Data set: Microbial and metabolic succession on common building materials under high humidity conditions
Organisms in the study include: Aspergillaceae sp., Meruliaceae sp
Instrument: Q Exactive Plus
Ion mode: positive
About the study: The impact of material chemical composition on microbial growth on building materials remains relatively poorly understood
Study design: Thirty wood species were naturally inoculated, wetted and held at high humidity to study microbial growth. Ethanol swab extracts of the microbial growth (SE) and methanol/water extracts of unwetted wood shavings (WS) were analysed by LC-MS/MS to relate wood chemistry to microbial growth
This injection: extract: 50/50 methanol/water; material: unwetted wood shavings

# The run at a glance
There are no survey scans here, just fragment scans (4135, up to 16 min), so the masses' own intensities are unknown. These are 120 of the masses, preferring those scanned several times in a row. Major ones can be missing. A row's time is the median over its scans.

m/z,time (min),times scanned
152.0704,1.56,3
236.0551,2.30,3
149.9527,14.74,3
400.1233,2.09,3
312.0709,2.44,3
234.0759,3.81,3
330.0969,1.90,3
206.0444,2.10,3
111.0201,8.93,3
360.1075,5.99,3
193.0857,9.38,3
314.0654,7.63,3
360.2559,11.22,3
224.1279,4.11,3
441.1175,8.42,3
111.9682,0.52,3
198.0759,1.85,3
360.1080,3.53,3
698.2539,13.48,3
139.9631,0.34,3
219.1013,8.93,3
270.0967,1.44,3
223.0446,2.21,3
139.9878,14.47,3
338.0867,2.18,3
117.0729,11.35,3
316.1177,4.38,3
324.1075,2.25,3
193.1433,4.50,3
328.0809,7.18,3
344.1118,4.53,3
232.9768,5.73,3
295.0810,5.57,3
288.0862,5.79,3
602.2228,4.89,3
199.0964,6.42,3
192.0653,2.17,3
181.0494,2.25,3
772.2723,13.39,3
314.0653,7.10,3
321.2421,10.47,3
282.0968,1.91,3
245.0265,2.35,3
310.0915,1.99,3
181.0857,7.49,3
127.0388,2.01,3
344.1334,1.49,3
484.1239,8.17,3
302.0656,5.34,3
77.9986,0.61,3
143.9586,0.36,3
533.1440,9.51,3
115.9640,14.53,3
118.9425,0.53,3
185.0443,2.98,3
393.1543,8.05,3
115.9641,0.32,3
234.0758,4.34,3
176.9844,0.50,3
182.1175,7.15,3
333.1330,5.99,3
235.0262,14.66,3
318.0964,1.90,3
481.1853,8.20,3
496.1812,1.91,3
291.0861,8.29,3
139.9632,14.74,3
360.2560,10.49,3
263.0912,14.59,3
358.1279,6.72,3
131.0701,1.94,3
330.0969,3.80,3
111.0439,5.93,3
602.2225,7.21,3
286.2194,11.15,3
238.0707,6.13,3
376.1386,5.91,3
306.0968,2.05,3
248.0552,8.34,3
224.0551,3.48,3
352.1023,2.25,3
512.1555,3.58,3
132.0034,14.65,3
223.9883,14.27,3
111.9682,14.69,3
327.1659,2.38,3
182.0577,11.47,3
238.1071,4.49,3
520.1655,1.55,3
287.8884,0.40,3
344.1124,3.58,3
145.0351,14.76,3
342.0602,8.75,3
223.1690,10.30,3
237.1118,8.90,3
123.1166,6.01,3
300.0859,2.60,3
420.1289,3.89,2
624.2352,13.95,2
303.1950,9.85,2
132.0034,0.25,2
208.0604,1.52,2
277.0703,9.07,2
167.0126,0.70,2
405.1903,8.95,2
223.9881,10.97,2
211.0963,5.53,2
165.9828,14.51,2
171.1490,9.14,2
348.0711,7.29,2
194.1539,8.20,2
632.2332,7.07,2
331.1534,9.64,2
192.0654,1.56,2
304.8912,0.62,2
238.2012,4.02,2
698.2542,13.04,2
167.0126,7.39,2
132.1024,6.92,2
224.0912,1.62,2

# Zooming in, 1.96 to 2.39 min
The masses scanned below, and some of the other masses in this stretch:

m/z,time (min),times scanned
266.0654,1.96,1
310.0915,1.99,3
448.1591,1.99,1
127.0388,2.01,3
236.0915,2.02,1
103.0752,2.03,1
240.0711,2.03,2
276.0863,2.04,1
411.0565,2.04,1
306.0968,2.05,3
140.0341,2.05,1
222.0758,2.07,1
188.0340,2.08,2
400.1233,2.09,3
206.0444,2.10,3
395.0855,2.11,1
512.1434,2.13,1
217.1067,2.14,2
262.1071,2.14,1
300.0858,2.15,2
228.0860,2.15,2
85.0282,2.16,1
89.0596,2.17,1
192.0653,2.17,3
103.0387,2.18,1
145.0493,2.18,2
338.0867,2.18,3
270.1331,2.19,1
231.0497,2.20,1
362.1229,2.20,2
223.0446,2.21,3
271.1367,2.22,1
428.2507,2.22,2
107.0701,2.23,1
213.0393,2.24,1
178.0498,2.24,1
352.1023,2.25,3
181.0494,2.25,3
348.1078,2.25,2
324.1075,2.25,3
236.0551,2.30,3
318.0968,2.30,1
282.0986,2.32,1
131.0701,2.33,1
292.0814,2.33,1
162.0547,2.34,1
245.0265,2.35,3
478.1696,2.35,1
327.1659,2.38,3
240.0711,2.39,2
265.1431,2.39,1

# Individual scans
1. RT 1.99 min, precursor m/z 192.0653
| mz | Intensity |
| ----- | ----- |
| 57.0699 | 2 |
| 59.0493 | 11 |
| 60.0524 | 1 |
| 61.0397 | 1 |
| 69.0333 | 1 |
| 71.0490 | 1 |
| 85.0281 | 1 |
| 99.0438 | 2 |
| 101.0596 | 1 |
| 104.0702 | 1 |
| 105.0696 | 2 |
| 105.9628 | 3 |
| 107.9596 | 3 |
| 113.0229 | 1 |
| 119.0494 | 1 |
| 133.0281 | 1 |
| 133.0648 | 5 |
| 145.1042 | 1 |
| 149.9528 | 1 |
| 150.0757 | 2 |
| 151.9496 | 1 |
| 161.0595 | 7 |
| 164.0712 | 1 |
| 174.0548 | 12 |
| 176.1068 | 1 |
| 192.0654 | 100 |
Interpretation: Tentative composition C10H10NO3+.

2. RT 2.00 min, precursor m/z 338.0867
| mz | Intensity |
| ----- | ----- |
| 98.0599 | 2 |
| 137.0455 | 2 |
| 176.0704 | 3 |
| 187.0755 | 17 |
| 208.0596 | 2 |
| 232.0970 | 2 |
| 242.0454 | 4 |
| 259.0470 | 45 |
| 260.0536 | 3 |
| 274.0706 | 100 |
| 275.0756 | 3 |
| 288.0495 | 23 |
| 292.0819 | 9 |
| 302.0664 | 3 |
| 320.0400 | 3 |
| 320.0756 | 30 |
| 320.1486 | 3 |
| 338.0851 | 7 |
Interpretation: C15H16NO8+; most likely C15H15NO8 as [M+H]+. No structure assigned. Estimated probability 0.94.
Peak assignments: 338.0851: C15H16NO8+ precursor | 320.0756: C15H14NO7+ loss of H2O | 292.0819: C14H14NO6+ loss of CH2O2 | 288.0495: C14H10NO6+ | 274.0706: C14H12NO5+ loss of CH2O2 + H2O | 259.0470: C13H9NO5+• | 187.0755: C12H11O2+ loss of C3H5NO6

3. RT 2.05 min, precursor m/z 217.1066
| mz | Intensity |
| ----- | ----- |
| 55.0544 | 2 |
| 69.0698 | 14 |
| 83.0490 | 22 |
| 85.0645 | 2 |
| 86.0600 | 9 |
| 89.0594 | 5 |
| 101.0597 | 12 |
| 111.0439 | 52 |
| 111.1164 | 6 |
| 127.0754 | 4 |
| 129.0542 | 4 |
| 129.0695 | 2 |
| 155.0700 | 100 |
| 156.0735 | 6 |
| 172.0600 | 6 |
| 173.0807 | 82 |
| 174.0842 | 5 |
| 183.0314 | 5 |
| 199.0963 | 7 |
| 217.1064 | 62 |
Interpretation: Tentatively Lactone G (AA-DEG), O=C1CCCCC(=O)OCCOCCO1 (C10H16O5, [M+H]+). Estimated probability 0.61.
Candidates for C10H16O5 [M+H]+, with the chance of each: Lactone G (AA-DEG), O=C1CCCCC(=O)OCCOCCO1, p=61% | none of these, p=39%
Peak assignments: 217.1064: C10H17O5+ precursor | 199.0963: C10H15O4+ loss of H2O | 173.0807: C8H13O4+ loss of C2H4O | 155.0700: C8H11O3+ loss of C2H6O2 | 129.0542: C6H9O3+ loss of C4H8O2 | 111.1164: C8H15+ loss of C2H2O5 | 111.0439: C6H7O2+ loss of C4H10O3 | 101.0597: C5H9O2+ loss of C5H8O3 | 89.0594: C4H9O2+ loss of C6H8O3 | 83.0490: C5H7O+ loss of C5H10O4 | 69.0698: C5H9+ loss of C5H8O5

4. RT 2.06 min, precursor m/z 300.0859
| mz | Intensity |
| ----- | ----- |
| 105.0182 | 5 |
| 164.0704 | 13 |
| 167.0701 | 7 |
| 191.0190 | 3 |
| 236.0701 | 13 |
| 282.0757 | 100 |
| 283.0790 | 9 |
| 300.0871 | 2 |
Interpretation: C16H14NO5+; most likely C16H13NO5 as [M+H]+. No structure assigned. Estimated probability 0.73.
Peak assignments: 300.0871: C16H14NO5+ precursor | 282.0757: C16H12NO4+ loss of H2O | 236.0701: C15H10NO2+ loss of CH2O2 + H2O | 164.0704: C9H10NO2+ loss of C7H4O3 | 105.0182: C3H5O4+ loss of C13H9NO

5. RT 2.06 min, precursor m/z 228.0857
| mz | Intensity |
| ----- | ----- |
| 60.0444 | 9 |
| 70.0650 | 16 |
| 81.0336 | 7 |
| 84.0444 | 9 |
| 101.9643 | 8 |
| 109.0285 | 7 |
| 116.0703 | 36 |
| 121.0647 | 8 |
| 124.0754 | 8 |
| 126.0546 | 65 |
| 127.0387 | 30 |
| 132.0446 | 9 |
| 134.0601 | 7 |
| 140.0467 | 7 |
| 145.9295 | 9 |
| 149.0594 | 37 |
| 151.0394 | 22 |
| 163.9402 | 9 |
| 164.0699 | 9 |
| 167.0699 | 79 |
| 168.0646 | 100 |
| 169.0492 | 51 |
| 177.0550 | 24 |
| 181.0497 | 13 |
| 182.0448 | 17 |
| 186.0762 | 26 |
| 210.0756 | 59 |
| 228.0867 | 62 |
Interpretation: The ion is C10H14NO5+. Estimated probability 0.99.
Peak assignments: 228.0867: C10H14NO5+ precursor | 210.0756: C10H12NO4+ loss of H2O | 186.0762: C8H12NO4+ loss of C2H2O | 182.0448: C8H8NO4+ loss of C2H6O | 181.0497: C9H9O4+ loss of CH5NO | 169.0492: C8H9O4+ loss of C2H5NO | 168.0646: C8H10NO3+ loss of C2H4O2 | 167.0699: C9H11O3+ loss of CH3NO2 | 164.0699: C9H10NO2+ loss of CH2O2 + H2O | 151.0394: C8H7O3+ loss of C2H7NO2 | 149.0594: C9H9O2+ loss of CH5NO3 | 134.0601: C8H8NO+ loss of C2H6O4 | 132.0446: C8H6NO+ | 127.0387: C6H7O3+ loss of C4H7NO2 | 126.0546: C6H8NO2+ loss of C4H6O3 | 124.0754: C7H10NO+ loss of C3H4O4 | 121.0647: C8H9O+ loss of C2H5NO4 | 116.0703: C5H10NO2+ loss of C5H4O3 | 109.0285: C6H5O2+ loss of C4H9NO3 | 84.0444: C4H6NO+ loss of C6H8O4 | 81.0336: C5H5O+ loss of C5H9NO4 | 70.0650: C4H8N+ loss of C6H6O5 | 60.0444: C2H6NO+ loss of C8H8O4

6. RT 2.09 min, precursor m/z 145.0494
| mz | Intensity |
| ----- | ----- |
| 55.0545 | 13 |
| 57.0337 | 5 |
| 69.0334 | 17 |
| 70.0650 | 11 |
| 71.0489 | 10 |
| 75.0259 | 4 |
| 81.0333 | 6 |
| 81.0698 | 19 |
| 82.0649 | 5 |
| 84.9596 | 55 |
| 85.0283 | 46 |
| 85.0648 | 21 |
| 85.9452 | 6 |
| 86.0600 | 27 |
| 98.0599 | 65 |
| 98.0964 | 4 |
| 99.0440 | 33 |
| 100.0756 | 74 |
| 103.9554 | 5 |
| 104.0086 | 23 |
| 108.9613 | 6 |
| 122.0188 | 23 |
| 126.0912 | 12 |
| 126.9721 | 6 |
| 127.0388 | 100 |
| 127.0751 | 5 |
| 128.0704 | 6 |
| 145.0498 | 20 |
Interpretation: Precursor loses H2O to 127.0388, CH2O2 to 99.0440, C2H4O2 to 85.0283, C2H2O3 to 71.0489. Fragments with one fitting formula: 127.0388 C6H7O3+, 99.0440 C5H7O2+, 85.0648 C5H9O+, 85.0283 C4H5O2+, 82.0649 C5H8N+, 81.0333 C5H5O+, 71.0489 C4H7O+, 69.0334 C4H5O+, 55.0545 C4H7+.

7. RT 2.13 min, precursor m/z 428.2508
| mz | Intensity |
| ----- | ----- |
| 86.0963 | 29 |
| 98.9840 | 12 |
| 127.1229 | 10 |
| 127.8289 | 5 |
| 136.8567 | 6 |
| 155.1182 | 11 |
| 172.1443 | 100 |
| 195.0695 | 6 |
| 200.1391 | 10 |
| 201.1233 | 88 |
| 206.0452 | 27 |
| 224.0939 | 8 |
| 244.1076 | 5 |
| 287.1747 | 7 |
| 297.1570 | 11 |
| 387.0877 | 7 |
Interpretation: Tentative composition C19H34N5O6+. Estimated probability 0.51.
Peak assignments: 287.1747: C17H23N2O2+ | 201.1233: C9H17N2O3+ | 200.1391: C9H18N3O2+ | 172.1443: C8H18N3O+ | 155.1182: C8H15N2O+ | 127.1229: C7H15N2+ | 86.0963: C5H12N+

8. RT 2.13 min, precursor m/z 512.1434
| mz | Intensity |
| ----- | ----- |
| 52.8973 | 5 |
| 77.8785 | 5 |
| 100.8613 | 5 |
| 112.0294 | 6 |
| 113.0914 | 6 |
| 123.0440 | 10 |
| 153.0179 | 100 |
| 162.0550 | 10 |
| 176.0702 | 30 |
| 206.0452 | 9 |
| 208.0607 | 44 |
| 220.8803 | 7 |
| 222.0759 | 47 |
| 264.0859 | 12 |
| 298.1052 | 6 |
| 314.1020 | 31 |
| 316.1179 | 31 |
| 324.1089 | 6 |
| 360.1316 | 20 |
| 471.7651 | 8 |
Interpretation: Tentative formulas, best first: C19H30NO13S+ 0.16. Fragments with one fitting formula: 123.0440 C7H7O2+.

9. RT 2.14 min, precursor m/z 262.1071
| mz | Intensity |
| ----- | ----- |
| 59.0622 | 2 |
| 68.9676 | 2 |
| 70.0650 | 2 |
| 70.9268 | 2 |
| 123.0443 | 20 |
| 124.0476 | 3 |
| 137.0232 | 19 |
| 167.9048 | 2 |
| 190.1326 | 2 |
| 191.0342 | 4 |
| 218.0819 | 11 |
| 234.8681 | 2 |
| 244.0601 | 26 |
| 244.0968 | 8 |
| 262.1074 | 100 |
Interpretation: Tentative composition C14H16NO4+. Estimated probability 0.67.
Peak assignments: 262.1074: C14H16NO4+ precursor | 244.0968: C14H14NO3+ loss of H2O | 218.0819: C12H12NO3+ loss of C2H4O | 191.0342: C10H7O4+ loss of C4H9N | 137.0232: C7H5O3+ loss of C7H11NO | 123.0443: C7H7O2+ loss of C7H9NO2 | 70.0650: C4H8N+ loss of C10H8O4

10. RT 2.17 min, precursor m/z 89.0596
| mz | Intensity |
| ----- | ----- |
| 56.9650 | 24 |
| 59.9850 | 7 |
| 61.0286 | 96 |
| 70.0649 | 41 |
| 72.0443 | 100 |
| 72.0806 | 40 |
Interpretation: Precursor loses C2H4 to 61.0286. Fragments with one fitting formula: 61.0286 C2H5O2+.

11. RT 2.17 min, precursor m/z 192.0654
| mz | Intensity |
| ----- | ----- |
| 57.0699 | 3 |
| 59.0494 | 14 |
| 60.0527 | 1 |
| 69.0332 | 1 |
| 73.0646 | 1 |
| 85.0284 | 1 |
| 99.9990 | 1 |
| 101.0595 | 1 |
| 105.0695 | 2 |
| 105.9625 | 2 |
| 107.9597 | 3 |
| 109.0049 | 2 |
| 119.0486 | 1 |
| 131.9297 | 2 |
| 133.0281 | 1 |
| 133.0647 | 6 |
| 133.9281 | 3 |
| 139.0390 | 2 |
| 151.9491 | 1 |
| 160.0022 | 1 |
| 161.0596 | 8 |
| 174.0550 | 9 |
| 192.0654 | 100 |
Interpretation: Tentative composition C10H10NO3+. May be an in-source fragment.

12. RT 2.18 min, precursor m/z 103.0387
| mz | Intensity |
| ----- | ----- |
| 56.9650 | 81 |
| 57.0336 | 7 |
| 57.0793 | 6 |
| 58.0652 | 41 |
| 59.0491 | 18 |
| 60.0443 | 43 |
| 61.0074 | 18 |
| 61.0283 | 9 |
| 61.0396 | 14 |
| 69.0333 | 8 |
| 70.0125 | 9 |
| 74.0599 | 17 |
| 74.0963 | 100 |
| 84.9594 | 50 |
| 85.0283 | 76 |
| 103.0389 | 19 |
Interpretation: C4H7O3+; most likely C4H6O3 as [M+H]+. No structure assigned.

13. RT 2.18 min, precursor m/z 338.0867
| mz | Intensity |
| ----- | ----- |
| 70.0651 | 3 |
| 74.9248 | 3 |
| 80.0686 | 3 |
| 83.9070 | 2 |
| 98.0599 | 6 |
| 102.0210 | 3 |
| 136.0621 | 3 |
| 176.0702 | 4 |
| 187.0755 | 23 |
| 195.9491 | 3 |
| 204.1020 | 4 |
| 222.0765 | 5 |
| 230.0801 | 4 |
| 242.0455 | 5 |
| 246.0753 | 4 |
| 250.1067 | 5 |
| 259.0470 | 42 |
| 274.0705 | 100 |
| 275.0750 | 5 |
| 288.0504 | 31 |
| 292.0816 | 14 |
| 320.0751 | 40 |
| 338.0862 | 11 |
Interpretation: C15H16NO8+; most likely C15H15NO8 as [M+H]+. No structure assigned. Estimated probability 0.94.
Peak assignments: 338.0862: C15H16NO8+ precursor | 320.0751: C15H14NO7+ loss of H2O | 292.0816: C14H14NO6+ loss of CH2O2 | 288.0504: C14H10NO6+ | 274.0705: C14H12NO5+ loss of CH2O2 + H2O | 259.0470: C13H9NO5+• | 250.1067: C13H16NO4+ loss of C2O4 | 246.0753: C13H12NO4+ loss of C2H4O4 | 242.0455: C13H8NO4+ | 222.0765: C11H12NO4+ loss of C4H4O4 | 204.1020: C12H14NO2+ loss of C3H2O6 | 187.0755: C12H11O2+ loss of C3H5NO6 | 98.0599: C5H8NO+

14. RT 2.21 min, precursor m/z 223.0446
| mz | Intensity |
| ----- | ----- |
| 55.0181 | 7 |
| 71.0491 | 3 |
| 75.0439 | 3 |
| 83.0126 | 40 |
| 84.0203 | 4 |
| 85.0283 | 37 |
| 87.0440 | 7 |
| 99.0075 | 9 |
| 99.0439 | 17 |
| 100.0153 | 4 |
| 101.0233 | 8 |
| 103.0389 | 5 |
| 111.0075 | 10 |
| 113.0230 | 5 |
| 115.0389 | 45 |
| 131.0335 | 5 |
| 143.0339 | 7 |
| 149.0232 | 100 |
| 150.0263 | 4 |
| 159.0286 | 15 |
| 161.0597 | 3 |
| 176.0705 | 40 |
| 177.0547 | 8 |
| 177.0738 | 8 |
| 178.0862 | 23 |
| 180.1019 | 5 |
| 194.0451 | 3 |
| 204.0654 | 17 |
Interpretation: C7H11O8+; most likely C7H10O8 as [M+H]+. No structure assigned.

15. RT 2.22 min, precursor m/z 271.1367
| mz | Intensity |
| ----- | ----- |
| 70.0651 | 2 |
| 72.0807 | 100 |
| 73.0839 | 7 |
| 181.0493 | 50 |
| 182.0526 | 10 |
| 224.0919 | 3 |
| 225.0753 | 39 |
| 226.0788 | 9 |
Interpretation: C13H20NO5+; most likely C13H19NO5 as [M+H]+. No structure assigned. Estimated probability 0.86. Class: Benzene and substituted derivatives. What was isolated is the M+1 isotope of that ion.

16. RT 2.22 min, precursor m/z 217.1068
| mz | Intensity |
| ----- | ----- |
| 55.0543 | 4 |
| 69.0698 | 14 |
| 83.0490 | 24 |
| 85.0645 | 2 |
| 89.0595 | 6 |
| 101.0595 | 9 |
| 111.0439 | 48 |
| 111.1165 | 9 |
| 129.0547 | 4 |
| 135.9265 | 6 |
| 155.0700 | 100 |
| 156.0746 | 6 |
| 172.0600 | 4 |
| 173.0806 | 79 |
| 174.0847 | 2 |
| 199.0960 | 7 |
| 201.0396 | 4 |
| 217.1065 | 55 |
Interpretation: Tentatively Lactone G (AA-DEG), O=C1CCCCC(=O)OCCOCCO1 (C10H16O5, [M+H]+). Estimated probability 0.61.
Candidates for C10H16O5 [M+H]+, with the chance of each: Lactone G (AA-DEG), O=C1CCCCC(=O)OCCOCCO1, p=61% | none of these, p=39%
Peak assignments: 217.1065: C10H17O5+ precursor | 199.0960: C10H15O4+ loss of H2O | 173.0806: C8H13O4+ loss of C2H4O | 155.0700: C8H11O3+ loss of C2H6O2 | 111.1165: C8H15+ loss of C2H2O5 | 111.0439: C6H7O2+ loss of C4H10O3 | 101.0595: C5H9O2+ loss of C5H8O3 | 89.0595: C4H9O2+ loss of C6H8O3 | 83.0490: C5H7O+ loss of C5H10O4 | 69.0698: C5H9+ loss of C5H8O5 | 55.0543: C4H7+ loss of C6H10O5

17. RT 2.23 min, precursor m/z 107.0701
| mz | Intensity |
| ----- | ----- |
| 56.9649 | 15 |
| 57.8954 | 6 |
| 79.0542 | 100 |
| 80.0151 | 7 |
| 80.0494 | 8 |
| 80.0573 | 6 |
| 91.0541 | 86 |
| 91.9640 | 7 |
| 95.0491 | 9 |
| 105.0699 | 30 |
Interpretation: The ion is C4H11O3+. A better scan would help confirm this. Much of the strong signal is not assigned to this ion.

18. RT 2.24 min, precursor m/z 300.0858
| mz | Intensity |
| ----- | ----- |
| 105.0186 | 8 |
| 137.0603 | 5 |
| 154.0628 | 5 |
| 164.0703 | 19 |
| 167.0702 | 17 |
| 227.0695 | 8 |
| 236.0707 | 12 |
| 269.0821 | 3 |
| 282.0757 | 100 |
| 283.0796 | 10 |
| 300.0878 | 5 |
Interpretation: C16H14NO5+; most likely C16H13NO5 as [M+H]+. No structure assigned. Estimated probability 0.73.
Peak assignments: 300.0878: C16H14NO5+ precursor | 282.0757: C16H12NO4+ loss of H2O | 236.0707: C15H10NO2+ loss of CH2O2 + H2O | 227.0695: C14H11O3+ loss of C2H3NO2 | 164.0703: C9H10NO2+ loss of C7H4O3 | 137.0603: C8H9O2+ loss of C8H5NO3 | 105.0186: C3H5O4+ loss of C13H9NO

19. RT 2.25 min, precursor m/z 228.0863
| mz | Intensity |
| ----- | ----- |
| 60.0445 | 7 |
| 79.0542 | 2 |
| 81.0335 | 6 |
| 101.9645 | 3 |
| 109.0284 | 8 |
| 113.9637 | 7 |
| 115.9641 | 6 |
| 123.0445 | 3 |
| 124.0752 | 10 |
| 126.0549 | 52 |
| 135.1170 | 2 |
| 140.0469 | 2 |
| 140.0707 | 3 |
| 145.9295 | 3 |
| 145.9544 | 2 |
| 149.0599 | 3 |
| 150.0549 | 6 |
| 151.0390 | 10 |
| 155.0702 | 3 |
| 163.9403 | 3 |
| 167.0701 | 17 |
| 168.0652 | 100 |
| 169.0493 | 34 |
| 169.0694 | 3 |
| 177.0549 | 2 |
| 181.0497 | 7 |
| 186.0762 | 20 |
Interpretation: The ion is C10H14NO5+. Estimated probability 0.99.
Peak assignments: 186.0762: C8H12NO4+ loss of C2H2O | 181.0497: C9H9O4+ loss of CH5NO | 169.0493: C8H9O4+ loss of C2H5NO | 168.0652: C8H10NO3+ loss of C2H4O2 | 167.0701: C9H11O3+ loss of CH3NO2 | 151.0390: C8H7O3+ loss of C2H7NO2 | 150.0549: C8H8NO2+ loss of C2H6O3 | 126.0549: C6H8NO2+ loss of C4H6O3 | 124.0752: C7H10NO+ loss of C3H4O4 | 109.0284: C6H5O2+ loss of C4H9NO3 | 81.0335: C5H5O+ loss of C5H9NO4 | 60.0445: C2H6NO+ loss of C8H8O4

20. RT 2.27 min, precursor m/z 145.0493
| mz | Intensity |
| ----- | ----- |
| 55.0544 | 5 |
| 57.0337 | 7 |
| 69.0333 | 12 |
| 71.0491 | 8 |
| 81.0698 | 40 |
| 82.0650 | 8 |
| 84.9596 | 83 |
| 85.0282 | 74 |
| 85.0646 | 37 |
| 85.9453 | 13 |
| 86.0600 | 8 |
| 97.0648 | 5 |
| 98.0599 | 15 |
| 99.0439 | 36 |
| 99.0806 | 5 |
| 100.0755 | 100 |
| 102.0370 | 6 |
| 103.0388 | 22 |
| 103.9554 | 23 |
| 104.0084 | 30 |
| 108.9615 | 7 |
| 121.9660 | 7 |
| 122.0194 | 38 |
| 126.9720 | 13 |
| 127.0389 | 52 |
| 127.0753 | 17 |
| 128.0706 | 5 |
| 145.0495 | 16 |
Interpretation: Tentative composition C6H9O4+.

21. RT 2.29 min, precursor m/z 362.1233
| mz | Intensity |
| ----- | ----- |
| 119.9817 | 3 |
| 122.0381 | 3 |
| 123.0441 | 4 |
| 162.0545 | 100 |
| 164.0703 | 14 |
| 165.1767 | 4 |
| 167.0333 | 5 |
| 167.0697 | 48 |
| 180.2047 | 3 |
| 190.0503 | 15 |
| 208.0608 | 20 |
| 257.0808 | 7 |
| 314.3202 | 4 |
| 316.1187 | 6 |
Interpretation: C18H20NO7+; most likely C18H19NO7 as [M+H]+. No structure assigned. Estimated probability 0.92. Class: Tetrahydroisoquinolines.
Candidates for C18H19NO7 [M+H]+, with the chance of each: COc1cc(C2NC(C(=O)O)Cc3cc(O)c(O)cc32)cc(OC)c1O (in silico), p=16% | none of these, p=84%
Peak assignments: 316.1187: C17H18NO5+ loss of CH2O2 | 257.0808: C15H13O4+ loss of C3H7NO3 | 208.0608: C10H10NO4+ loss of C8H10O3 | 190.0503: C10H8NO3+ loss of C8H12O4 | 167.0697: C9H11O3+ loss of C9H9NO4 | 167.0333: C8H7O4+ loss of C10H13NO3 | 164.0703: C9H10NO2+ loss of C9H10O5 | 162.0545: C9H8NO2+

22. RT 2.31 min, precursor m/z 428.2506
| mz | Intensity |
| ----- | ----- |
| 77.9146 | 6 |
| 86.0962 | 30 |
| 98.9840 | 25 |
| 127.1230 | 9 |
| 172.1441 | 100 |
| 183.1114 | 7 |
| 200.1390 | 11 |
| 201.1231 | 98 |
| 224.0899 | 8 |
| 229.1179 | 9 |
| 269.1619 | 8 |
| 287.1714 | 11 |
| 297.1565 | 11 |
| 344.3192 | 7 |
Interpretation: Tentative composition C19H34N5O6+. Estimated probability 0.51.
Peak assignments: 287.1714: C12H23N4O4+ loss of C7H11NO2 | 229.1179: C10H17N2O4+ loss of C9H17N3O2 | 201.1231: C9H17N2O3+ | 200.1390: C9H18N3O2+ | 172.1441: C8H18N3O+ | 127.1230: C7H15N2+ | 86.0962: C5H12N+

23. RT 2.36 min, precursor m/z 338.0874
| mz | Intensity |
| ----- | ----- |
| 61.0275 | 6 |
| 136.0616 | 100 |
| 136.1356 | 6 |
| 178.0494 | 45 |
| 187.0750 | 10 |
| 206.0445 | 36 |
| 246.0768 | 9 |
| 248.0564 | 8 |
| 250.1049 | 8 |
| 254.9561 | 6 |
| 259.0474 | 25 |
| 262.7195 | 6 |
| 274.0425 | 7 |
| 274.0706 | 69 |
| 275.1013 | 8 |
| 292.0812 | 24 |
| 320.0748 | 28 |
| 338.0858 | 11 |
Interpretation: C15H16NO8+; most likely C15H15NO8 as [M+H]+. No structure assigned. A better scan would help confirm this. Estimated probability 0.82.
Peak assignments: 338.0858: C15H16NO8+ precursor | 320.0748: C15H14NO7+ loss of H2O | 292.0812: C14H14NO6+ loss of CH2O2 | 274.0706: C14H12NO5+ loss of CH2O2 + H2O | 259.0474: C13H9NO5+• | 246.0768: C13H12NO4+ loss of C2H4O4 | 206.0445: C10H8NO4+ loss of C5H8O4 | 187.0750: C12H11O2+ loss of C3H5NO6 | 178.0494: C9H8NO3+ loss of C6H8O5 | 61.0275: C2H5O2+

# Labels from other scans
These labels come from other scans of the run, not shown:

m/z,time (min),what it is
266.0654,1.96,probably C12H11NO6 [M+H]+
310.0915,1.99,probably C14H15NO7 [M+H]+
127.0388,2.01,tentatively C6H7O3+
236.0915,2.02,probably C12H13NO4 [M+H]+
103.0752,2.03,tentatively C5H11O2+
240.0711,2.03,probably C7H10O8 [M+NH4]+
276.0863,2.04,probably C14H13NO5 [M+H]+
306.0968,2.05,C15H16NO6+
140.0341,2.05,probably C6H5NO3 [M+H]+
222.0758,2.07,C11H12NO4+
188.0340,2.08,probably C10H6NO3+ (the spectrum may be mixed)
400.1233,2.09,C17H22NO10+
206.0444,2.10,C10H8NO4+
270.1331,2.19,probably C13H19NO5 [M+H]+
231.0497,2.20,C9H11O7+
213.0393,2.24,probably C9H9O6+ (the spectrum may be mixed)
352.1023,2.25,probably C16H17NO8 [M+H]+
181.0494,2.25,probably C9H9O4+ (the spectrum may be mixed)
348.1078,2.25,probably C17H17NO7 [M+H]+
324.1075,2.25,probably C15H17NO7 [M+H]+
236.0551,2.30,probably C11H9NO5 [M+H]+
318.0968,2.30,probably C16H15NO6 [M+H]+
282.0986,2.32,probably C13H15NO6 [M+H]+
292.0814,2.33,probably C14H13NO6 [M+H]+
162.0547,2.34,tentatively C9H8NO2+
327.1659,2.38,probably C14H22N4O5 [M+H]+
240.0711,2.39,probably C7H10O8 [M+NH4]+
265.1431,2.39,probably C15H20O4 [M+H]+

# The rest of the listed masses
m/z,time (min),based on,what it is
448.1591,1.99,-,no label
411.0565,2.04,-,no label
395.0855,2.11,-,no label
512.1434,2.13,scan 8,no label
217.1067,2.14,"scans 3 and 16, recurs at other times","tentatively Lactone G (AA-DEG), C10H16O5 [M+H]+, usually a lab contaminant (perhaps background, or a peak's tail)"
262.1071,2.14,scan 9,tentatively C14H16NO4+
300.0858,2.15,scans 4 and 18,probably C16H13NO5 [M+H]+
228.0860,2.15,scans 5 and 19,C10H14NO5+
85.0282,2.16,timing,probably [M+H-H2O]+ of the molecule that gives 103.0387 (C4H6O3)
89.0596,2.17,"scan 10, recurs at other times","no label (perhaps background, or a peak's tail)"
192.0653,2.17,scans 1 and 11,tentatively C10H10NO3+
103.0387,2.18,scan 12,probably C4H6O3 [M+H]+
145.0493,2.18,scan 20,tentatively C6H9O4+
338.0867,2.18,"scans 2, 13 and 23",probably C15H15NO8 [M+H]+
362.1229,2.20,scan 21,probably C18H19NO7 [M+H]+
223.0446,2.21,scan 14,probably C7H10O8 [M+H]+
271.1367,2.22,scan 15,perhaps an isotope peak of C13H20NO5+
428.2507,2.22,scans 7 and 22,tentatively C19H34N5O6+
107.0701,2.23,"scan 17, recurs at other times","probably C4H11O3+ (the spectrum may be mixed) (perhaps background, or a peak's tail)"
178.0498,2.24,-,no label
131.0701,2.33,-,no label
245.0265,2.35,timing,probably [M+Na]+ of the molecule that gives 240.0711 (C7H10O8)
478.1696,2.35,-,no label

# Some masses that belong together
- At 2.18 min, 2 masses probably come from one molecule, C4H6O3: 103.0387 [M+H]+ and 85.0282 [M+H-H2O]+.
- At 2.39 min, 2 masses probably come from one molecule, C7H10O8: 240.0711 [M+NH4]+ and 245.0265 [M+Na]+.